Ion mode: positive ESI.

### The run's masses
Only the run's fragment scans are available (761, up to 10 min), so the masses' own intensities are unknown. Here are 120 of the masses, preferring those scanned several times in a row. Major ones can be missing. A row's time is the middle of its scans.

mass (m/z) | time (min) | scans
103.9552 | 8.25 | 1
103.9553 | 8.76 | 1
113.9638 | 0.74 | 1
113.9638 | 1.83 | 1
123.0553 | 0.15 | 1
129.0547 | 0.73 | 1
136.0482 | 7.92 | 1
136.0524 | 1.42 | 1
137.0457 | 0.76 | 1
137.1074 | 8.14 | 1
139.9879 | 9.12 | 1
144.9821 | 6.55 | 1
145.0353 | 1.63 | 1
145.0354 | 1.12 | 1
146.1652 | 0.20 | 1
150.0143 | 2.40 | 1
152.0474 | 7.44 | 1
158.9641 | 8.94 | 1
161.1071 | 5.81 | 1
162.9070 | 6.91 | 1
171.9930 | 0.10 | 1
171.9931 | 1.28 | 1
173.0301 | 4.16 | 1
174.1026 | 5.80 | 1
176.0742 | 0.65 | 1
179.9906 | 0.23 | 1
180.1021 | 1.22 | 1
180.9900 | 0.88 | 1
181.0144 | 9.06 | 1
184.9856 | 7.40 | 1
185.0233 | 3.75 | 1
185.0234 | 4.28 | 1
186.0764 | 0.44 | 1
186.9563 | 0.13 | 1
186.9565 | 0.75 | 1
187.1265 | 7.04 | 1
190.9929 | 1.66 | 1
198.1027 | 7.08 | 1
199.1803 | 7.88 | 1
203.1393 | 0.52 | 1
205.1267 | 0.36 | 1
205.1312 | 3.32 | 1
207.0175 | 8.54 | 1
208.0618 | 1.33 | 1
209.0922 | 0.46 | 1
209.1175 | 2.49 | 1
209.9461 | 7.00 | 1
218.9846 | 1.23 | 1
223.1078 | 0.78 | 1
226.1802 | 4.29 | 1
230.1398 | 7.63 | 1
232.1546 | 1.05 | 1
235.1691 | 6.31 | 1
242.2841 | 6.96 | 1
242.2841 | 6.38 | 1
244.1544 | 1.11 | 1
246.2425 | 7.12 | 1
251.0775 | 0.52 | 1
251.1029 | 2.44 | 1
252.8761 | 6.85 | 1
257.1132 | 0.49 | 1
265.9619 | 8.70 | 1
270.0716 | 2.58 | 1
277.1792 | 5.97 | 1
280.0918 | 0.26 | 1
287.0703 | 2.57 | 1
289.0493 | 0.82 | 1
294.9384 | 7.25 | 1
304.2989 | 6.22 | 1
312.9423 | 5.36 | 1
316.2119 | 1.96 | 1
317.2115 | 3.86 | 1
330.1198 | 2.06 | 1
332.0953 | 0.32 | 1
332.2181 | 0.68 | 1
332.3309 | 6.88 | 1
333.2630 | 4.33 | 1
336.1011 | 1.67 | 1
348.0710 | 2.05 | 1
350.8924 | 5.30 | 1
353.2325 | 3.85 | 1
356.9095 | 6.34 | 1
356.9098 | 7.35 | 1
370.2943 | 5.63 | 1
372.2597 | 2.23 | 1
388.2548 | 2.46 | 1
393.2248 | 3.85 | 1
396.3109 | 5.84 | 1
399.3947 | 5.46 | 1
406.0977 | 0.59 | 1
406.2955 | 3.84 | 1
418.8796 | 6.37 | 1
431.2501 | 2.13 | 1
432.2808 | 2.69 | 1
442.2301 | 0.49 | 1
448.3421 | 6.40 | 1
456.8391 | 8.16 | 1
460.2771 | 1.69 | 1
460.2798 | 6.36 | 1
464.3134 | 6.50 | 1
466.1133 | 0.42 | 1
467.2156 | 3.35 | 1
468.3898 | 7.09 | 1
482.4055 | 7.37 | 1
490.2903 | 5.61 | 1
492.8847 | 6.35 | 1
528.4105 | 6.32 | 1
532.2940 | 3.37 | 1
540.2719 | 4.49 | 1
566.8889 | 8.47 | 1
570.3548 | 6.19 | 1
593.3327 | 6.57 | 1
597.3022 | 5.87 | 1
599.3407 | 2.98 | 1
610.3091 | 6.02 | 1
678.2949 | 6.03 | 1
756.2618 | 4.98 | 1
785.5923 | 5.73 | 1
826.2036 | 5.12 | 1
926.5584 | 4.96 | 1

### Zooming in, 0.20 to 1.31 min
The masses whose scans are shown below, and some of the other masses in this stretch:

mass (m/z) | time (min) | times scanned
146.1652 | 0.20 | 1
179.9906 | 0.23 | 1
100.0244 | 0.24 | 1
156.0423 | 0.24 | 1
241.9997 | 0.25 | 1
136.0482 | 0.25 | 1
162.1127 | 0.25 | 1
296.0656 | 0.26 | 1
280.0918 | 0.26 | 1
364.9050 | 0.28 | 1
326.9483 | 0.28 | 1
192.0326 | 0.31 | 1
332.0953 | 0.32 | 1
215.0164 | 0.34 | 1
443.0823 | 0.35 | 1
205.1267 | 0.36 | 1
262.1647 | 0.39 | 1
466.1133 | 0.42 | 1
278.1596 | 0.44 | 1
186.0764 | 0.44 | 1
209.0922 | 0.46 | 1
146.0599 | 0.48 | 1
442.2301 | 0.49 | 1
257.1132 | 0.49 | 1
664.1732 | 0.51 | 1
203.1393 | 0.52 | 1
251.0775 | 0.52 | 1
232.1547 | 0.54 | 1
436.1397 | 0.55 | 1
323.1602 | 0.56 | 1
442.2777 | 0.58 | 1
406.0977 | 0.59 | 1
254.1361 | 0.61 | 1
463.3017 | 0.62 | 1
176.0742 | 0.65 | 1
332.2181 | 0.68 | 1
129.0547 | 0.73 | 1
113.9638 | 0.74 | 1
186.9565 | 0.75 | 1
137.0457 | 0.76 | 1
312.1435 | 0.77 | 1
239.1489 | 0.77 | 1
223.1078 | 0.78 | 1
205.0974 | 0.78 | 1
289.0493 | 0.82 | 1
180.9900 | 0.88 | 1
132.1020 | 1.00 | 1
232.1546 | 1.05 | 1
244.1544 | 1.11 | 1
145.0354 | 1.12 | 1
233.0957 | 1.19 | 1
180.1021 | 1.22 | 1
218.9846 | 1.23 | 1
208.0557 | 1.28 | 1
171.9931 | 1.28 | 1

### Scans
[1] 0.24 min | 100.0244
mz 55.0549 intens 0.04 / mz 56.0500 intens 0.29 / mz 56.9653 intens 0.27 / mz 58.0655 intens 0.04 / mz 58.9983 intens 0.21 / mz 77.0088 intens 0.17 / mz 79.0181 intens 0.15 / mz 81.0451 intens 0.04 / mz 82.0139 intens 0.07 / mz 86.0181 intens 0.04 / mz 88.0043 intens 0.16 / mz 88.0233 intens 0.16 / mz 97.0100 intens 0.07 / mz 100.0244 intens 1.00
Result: Losses from the precursor: H2O to 82.0139. No confident formula. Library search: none.

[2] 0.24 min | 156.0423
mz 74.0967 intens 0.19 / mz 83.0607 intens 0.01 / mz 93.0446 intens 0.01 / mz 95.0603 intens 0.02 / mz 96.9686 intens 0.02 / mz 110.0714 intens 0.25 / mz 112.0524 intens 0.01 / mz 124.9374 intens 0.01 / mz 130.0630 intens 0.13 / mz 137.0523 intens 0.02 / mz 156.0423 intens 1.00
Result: Likely inorganic or metal-containing ion. This scan alone may not settle the call.

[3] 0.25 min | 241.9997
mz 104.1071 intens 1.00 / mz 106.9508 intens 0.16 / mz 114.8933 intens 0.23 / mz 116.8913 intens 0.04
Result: Likely inorganic or metal-containing ion. This scan alone may not settle the call.

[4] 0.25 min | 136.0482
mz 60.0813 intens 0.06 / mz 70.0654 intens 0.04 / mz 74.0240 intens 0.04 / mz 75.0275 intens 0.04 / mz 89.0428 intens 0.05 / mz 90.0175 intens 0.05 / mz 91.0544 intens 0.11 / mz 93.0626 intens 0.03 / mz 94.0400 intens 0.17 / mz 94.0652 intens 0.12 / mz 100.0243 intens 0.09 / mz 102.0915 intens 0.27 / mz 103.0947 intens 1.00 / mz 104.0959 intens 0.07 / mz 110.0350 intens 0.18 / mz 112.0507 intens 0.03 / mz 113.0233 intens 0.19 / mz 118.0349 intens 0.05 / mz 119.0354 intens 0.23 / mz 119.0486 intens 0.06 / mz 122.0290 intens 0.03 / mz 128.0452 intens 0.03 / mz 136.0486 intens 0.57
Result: Ion formula probably C4H7N3NaO+. Another ion of the same compound would help confirm this.

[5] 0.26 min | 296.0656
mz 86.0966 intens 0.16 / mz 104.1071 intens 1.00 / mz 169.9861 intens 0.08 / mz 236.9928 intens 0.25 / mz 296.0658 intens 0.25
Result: Likely Glycero-3-phosphocholine, C[N+](C)(C)CCOP(=O)([O-])OCC(O)CO (C8H20NO6P, [M+K]+).
Ranked candidates for C8H20NO6P [M+K]+:
Glycero-3-phosphocholine, C[N+](C)(C)CCOP(=O)([O-])OCC(O)CO 79%
not listed 21%
Peaks:
86.0966 = C5H12N+
104.1071 = C5H14NO+ choline
236.9928 = C5H11KO6P+ (*CCOP(=O)([O-])OCC(O)CO)
296.0658 = C8H20KNO6P+ (precursor)

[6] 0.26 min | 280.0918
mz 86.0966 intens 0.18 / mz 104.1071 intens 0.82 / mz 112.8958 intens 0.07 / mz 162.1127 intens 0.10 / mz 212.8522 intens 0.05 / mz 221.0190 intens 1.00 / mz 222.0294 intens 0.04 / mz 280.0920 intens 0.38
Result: Comes out with scan 5, and together they fit one molecule, C8H20NO6P, as [M+K]+ there and [M+Na]+ here. C8H20NO6P, seen as [M+Na]+; assigned to Glycero-3-phosphocholine, C[N+](C)(C)CCOP(=O)([O-])OCC(O)CO. Class: Glycerophospholipids.
Ranked candidates for C8H20NO6P [M+Na]+:
Glycero-3-phosphocholine, C[N+](C)(C)CCOP(=O)([O-])OCC(O)CO 95%
not listed 5%
Peaks:
86.0966 = C5H12N+ (loss of C3H8NaO6P)
104.1071 = C5H14NO+ choline
162.1127 = C7H16NO3+ (loss of CH4NaO3P)
221.0190 = C5H11NaO6P+ (*CCOP(=O)([O-])OCC(O)CO)
280.0920 = C8H20NNaO6P+ (precursor)

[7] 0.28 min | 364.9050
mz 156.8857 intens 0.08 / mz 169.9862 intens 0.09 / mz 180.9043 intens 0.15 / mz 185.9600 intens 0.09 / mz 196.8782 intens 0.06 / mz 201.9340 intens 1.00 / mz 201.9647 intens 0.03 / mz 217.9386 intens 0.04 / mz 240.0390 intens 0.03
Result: Likely inorganic or metal-containing ion.

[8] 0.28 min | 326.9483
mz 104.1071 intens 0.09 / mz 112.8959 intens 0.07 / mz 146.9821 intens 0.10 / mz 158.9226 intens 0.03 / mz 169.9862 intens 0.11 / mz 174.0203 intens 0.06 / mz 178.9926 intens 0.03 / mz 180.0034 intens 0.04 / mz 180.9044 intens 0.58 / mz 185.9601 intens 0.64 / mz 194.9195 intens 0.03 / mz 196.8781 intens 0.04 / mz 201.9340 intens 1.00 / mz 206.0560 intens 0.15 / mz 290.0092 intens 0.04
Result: Likely inorganic or metal-containing ion.

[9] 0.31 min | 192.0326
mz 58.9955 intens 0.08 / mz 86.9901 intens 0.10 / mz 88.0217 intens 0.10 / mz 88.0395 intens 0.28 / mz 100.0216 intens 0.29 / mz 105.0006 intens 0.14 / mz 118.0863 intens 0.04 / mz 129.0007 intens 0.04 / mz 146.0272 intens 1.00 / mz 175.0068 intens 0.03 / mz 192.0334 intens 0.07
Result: The ion is C6H10NO4S+. Class: Carboxylic acids and derivatives.
Peaks:
58.9955 = C2H3S+ (loss of C4H7NO4)
86.9901 = C3H3OS+ (loss of C3H7NO3)
88.0217 = C3H6NS+ (loss of C3H4O4)
88.0395 = C3H6NO2+ (loss of C3H4O2S)
100.0216 = C4H6NS+ (loss of C2H4O4)
105.0006 = C3H5O2S+ (loss of C3H5NO2)
146.0272 = C5H8NO2S+ (loss of CH2O2)
192.0334 = C6H10NO4S+ (precursor)

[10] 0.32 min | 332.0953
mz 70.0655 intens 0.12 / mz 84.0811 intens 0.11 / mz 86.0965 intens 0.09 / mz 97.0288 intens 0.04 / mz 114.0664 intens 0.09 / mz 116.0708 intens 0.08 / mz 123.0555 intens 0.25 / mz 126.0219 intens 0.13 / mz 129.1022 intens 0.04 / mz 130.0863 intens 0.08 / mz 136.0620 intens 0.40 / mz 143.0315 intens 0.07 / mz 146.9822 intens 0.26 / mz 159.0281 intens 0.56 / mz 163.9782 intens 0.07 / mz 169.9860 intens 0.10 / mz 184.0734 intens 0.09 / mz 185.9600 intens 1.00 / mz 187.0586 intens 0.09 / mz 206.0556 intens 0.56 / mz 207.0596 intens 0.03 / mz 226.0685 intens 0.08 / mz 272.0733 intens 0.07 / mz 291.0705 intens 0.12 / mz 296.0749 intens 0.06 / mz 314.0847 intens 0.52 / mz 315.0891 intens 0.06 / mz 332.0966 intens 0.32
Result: The ion is C11H19NNaO9+. This scan alone may not settle the call.

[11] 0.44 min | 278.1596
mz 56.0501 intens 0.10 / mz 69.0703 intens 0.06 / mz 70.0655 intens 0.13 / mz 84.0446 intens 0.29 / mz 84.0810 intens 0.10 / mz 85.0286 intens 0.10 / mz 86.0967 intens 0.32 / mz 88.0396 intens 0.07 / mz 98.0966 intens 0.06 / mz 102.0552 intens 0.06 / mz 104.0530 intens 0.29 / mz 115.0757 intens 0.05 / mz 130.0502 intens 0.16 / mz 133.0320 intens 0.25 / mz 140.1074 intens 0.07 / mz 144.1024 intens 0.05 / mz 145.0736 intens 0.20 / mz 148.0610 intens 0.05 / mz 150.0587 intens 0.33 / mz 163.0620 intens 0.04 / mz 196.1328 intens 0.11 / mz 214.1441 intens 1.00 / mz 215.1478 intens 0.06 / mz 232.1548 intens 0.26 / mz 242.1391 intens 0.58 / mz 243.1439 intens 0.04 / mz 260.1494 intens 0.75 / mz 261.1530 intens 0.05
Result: Ion formula probably C12H24NO6+.
Peaks:
56.0501 = C3H6N+
69.0703 = C5H9+
70.0655 = C4H8N+
84.0446 = C4H6NO+ (loss of C8H18O5)
84.0810 = C5H10N+ (loss of C7H14O6)
85.0286 = C4H5O2+ (loss of C8H19NO4)
86.0967 = C5H12N+ (loss of C7H12O6)
88.0396 = C3H6NO2+ (loss of C9H18O4)
98.0966 = C6H12N+ (loss of C6H12O6)
102.0552 = C4H8NO2+ (loss of C8H16O4)
115.0757 = C6H11O2+ (loss of C6H13NO4)
130.0502 = C5H8NO3+ (loss of C7H16O3)
140.1074 = C8H14NO+ (loss of C4H10O5)
144.1024 = C7H14NO2+ (loss of C5H10O4)
148.0610 = C5H10NO4+ (loss of C7H14O2)
196.1328 = C11H18NO2+
214.1441 = C11H20NO3+ (loss of CH2O2 + H2O)
232.1548 = C11H22NO4+ (loss of CH2O2)
242.1391 = C12H20NO4+ (loss of 2 H2O)
260.1494 = C12H22NO5+ (loss of H2O)

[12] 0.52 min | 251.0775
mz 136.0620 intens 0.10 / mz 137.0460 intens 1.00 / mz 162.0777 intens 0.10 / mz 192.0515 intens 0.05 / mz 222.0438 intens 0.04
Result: The ion is C10H11N4O4+. Another ion of the same compound would help confirm this.
Peaks:
137.0460 = C5H5N4O+ (loss of C5H6O3)

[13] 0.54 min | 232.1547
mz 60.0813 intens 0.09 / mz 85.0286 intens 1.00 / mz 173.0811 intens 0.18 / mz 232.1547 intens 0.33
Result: [M+H]+ of CAR 4:0, C11H21NO4 (rule-based lipid annotation).
Peaks:
60.0813 = C3H10N+ (loss of C8H12O4)
85.0286 = C4H5O2+ (loss of C7H17NO2)
173.0811 = C8H13O4+ (loss of C3H9N)
232.1547 = C11H22NO4+ (precursor)

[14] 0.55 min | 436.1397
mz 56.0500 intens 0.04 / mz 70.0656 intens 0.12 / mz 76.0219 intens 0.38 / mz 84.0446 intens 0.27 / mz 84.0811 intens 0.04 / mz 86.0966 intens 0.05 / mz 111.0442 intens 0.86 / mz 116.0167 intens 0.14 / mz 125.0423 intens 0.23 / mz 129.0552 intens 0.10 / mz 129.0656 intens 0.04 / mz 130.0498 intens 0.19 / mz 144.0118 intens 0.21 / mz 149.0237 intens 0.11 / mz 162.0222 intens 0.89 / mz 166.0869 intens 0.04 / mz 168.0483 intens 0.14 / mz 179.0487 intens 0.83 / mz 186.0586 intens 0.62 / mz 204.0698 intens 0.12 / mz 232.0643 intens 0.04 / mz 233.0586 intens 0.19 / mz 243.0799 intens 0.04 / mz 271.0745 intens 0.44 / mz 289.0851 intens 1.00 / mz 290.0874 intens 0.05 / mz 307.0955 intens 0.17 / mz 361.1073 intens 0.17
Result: C16H26N3O9S+; most likely C16H25N3O9S as [M+H]+. No structure assigned.
Peaks:
56.0500 = C3H6N+
70.0656 = C4H8N+
76.0219 = C2H6NS+
84.0446 = C4H6NO+
84.0811 = C5H10N+
86.0966 = C5H12N+
111.0442 = C6H7O2+
116.0167 = C4H6NOS+
125.0423 = C7H9S+
129.0552 = C6H9O3+
130.0498 = C5H8NO3+
144.0118 = C5H6NO2S+
149.0237 = C8H5O3+
162.0222 = C5H8NO3S+
168.0483 = C8H10NOS+
186.0586 = C8H12NO2S+
204.0698 = C8H14NO3S+
271.0745 = C11H15N2O4S+ (loss of C5H11NO5)
289.0851 = C11H17N2O5S+ (loss of C5H9NO4)
307.0955 = C11H19N2O6S+ (loss of C5H7NO3)
361.1073 = C14H21N2O7S+ (loss of C2H5NO2)

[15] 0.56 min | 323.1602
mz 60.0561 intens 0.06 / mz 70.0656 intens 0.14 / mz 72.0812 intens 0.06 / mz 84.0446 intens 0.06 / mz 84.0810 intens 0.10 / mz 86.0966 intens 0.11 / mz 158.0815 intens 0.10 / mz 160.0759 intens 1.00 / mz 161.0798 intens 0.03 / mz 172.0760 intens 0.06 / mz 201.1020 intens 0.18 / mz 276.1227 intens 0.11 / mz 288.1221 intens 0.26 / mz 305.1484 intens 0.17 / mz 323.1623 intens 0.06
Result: C16H23N2O5+; most likely C16H22N2O5 as [M+H]+. No structure assigned.
Ranked candidates for C16H22N2O5 [M+H]+:
CC1OC(NCCc2c[nH]c3ccc(O)cc23)C(O)C(O)C1O (in silico) 7%
CC1OC(O)C(NCCc2c[nH]c3ccc(O)cc23)C(O)C1O (in silico) 5%
not listed 88%
Peaks:
70.0656 = C4H8N+
72.0812 = C4H10N+
84.0446 = C4H6NO+
84.0810 = C5H10N+
86.0966 = C5H12N+
158.0815 = C7H12NO3+ (loss of C9H11NO2)
160.0759 = C10H10NO+ (loss of C6H13NO4)
172.0760 = C11H10NO+ (loss of C5H13NO4)
201.1020 = C12H13N2O+ (loss of C4H10O4)
276.1227 = C15H18NO4+ (loss of CH5NO)
323.1623 = C16H23N2O5+ (precursor)

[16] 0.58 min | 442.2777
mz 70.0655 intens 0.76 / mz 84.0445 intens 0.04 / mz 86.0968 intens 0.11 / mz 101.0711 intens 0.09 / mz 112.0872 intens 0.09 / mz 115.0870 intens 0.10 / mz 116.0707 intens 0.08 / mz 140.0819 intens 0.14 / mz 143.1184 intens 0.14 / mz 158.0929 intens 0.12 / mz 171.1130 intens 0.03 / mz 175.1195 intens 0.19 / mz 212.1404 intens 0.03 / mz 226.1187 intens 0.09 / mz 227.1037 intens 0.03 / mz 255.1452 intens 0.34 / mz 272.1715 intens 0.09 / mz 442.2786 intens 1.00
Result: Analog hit: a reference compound | CCC(C)C(N)C(=O)N1CCCC1C(=O)NC(CCCN=C(N)N)C(=O)O | [M+H]+ | delta +57.0215 | +C2H3NO. So [M+H]+ of C19H35N7O5. The scaffold is a hypothesis.
Peaks:
70.0655 = C4H8N+
84.0445 = C4H6NO+
86.0968 = C5H12N+
112.0872 = C5H10N3+
115.0870 = C5H11N2O+
116.0707 = C5H10NO2+
140.0819 = C6H10N3O+
143.1184 = C7H15N2O+
158.0929 = C6H12N3O2+
175.1195 = C6H15N4O2+
212.1404 = C10H18N3O2+
226.1187 = C10H16N3O3+
255.1452 = C11H19N4O3+ (loss of C8H17N3O2)
272.1715 = C11H22N5O3+ (loss of C8H14N2O2)
442.2786 = C19H36N7O5+ (precursor)

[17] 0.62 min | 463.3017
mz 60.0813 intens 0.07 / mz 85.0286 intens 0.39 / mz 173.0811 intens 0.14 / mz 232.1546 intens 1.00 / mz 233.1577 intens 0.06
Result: Appears at about the same time as scan 13, and the two masses fit one molecule, C11H21NO4, as [M+H]+ there and [2M+H]+ here. The ion is then C22H43N2O8+.
Peaks:
60.0813 = C3H10N+
85.0286 = C4H5O2+
173.0811 = C8H13O4+
232.1546 = C11H22NO4+

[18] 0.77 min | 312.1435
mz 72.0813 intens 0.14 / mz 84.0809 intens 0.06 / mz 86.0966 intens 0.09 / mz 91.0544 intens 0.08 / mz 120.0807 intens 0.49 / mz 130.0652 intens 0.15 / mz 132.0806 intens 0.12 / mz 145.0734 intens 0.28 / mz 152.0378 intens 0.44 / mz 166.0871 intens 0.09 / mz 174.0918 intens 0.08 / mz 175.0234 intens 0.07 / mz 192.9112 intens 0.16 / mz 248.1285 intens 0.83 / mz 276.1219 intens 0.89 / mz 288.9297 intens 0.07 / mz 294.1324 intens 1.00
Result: Ion formula probably C15H22NO6+. This scan alone may not settle the call.

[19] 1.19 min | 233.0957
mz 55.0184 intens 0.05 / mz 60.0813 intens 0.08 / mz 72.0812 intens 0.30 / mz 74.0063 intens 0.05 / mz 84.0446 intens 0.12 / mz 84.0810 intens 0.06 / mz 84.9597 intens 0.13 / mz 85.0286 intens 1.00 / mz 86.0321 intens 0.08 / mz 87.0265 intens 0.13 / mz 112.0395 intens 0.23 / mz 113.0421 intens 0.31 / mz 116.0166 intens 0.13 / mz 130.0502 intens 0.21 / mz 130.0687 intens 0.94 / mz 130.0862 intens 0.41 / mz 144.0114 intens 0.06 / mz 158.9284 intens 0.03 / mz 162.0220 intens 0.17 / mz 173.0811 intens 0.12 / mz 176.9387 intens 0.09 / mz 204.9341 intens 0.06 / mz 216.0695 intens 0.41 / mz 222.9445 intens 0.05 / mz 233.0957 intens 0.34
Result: C9H17N2O3S+; most likely C9H16N2O3S as [M+H]+. No structure assigned. Class: Carboxylic acids and derivatives.
Ranked candidates for C9H16N2O3S [M+H]+:
CCCC1NC(C(=O)NCC(=O)O)CS1 (in silico) 12%
CC(C)C1NC(C(=O)NCC(=O)O)CS1 (in silico) 5%
not listed 83%
Peaks:
55.0184 = C3H3O+ (loss of C6H14N2O2S)
60.0813 = C3H10N+ (loss of C6H7NO3S)
72.0812 = C4H10N+ (loss of C5H7NO3S)
74.0063 = C2H4NS+ (loss of C7H13NO3)
84.0446 = C4H6NO+ (loss of C5H11NO2S)
84.0810 = C5H10N+ (loss of C4H7NO3S)
85.0286 = C4H5O2+ (loss of C5H12N2OS)
87.0265 = C4H7S+ (loss of C5H10N2O3)
112.0395 = C5H6NO2+ (loss of C4H11NOS)
113.0421 = C6H9S+ (loss of C3H8N2O3)
116.0166 = C4H6NOS+ (loss of C5H11NO2)
130.0502 = C5H8NO3+ (loss of C4H9NS)
130.0687 = C6H12NS+ (loss of C3H5NO3)
130.0862 = C6H12NO2+ (loss of C3H5NOS)
144.0114 = C5H6NO2S+ (loss of C4H11NO)
162.0220 = C5H8NO3S+ (loss of C4H9N)
216.0695 = C9H14NO3S+ (loss of NH3)
233.0957 = C9H17N2O3S+ (precursor)

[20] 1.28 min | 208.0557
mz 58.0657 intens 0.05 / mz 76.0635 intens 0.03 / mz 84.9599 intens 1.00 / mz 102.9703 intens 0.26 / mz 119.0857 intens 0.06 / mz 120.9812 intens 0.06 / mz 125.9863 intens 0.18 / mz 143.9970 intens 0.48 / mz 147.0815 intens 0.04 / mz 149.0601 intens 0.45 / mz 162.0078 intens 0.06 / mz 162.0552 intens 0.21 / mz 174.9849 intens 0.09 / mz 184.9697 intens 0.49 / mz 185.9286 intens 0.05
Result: Probably not a sample metabolite as such: calcium adduct ion, CaC5H16N2O2S+.

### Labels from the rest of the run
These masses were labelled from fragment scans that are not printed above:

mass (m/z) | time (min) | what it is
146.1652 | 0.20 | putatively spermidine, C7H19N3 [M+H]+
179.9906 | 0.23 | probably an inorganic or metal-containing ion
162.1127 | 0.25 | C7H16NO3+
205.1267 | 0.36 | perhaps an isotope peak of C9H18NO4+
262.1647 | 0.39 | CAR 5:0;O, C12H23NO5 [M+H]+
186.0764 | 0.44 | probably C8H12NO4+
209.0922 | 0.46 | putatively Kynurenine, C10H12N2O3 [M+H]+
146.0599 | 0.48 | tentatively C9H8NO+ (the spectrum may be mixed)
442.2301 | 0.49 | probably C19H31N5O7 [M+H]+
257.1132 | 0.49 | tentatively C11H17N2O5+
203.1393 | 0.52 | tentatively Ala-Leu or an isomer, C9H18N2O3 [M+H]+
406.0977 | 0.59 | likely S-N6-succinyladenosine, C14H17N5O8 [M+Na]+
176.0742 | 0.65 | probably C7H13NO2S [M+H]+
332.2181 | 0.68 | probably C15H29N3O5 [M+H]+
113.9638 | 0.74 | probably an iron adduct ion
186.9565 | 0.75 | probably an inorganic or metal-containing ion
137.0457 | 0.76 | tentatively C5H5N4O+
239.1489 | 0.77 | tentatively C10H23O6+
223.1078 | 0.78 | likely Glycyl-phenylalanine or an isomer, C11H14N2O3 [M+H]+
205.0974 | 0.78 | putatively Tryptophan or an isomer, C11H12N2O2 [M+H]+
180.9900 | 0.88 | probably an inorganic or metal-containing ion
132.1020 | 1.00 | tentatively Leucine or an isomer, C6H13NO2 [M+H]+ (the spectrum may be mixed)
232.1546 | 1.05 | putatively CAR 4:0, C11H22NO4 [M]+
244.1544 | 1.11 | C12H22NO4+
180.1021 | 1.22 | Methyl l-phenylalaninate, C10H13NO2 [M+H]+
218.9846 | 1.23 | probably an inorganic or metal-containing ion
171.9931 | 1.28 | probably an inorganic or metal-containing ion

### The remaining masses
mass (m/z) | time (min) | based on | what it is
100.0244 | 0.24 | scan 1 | unassigned
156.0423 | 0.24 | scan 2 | probably an inorganic or metal-containing ion
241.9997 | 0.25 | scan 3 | probably an inorganic or metal-containing ion
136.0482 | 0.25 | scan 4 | tentatively C4H7N3NaO+
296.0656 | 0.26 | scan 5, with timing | probably [M+K]+ of the molecule that gives 280.0918 (Glycero-3-phosphocholine)
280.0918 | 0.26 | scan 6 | Glycero-3-phosphocholine, C8H20NO6P [M+Na]+
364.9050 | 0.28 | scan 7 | probably an inorganic or metal-containing ion
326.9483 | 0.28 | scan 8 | probably an inorganic or metal-containing ion
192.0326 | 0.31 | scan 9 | C6H10NO4S+
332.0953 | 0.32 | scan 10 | probably C11H19NNaO9+
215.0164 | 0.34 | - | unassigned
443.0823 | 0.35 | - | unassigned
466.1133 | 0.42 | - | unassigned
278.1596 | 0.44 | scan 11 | tentatively C12H24NO6+
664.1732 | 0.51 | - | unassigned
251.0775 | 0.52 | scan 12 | probably C10H11N4O4+
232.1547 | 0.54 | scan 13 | CAR 4:0, C11H21NO4 [M+H]+
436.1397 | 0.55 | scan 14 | probably C16H25N3O9S [M+H]+
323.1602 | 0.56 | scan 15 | probably C16H22N2O5 [M+H]+
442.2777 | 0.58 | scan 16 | probably C19H35N7O5 [M+H]+
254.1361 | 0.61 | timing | probably [M+Na]+ of the molecule that gives 232.1547 (CAR 4:0)
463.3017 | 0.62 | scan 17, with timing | probably [2M+H]+ of the molecule that gives 232.1547 (CAR 4:0)
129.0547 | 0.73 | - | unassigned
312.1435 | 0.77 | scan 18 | tentatively C15H22NO6+
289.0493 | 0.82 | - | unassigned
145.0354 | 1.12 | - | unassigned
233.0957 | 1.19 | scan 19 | probably C9H16N2O3S [M+H]+
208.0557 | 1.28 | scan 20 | probably a calcium adduct ion

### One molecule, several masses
- At 0.26 min, 2 masses probably come from one molecule, Glycero-3-phosphocholine (C8H20NO6P): 280.0918 [M+Na]+ and 296.0656 [M+K]+.
- At 0.54 min, 3 masses probably come from one molecule, CAR 4:0 (C11H21NO4): 232.1547 [M+H]+, 254.1361 [M+Na]+ and 463.3017 [2M+H]+.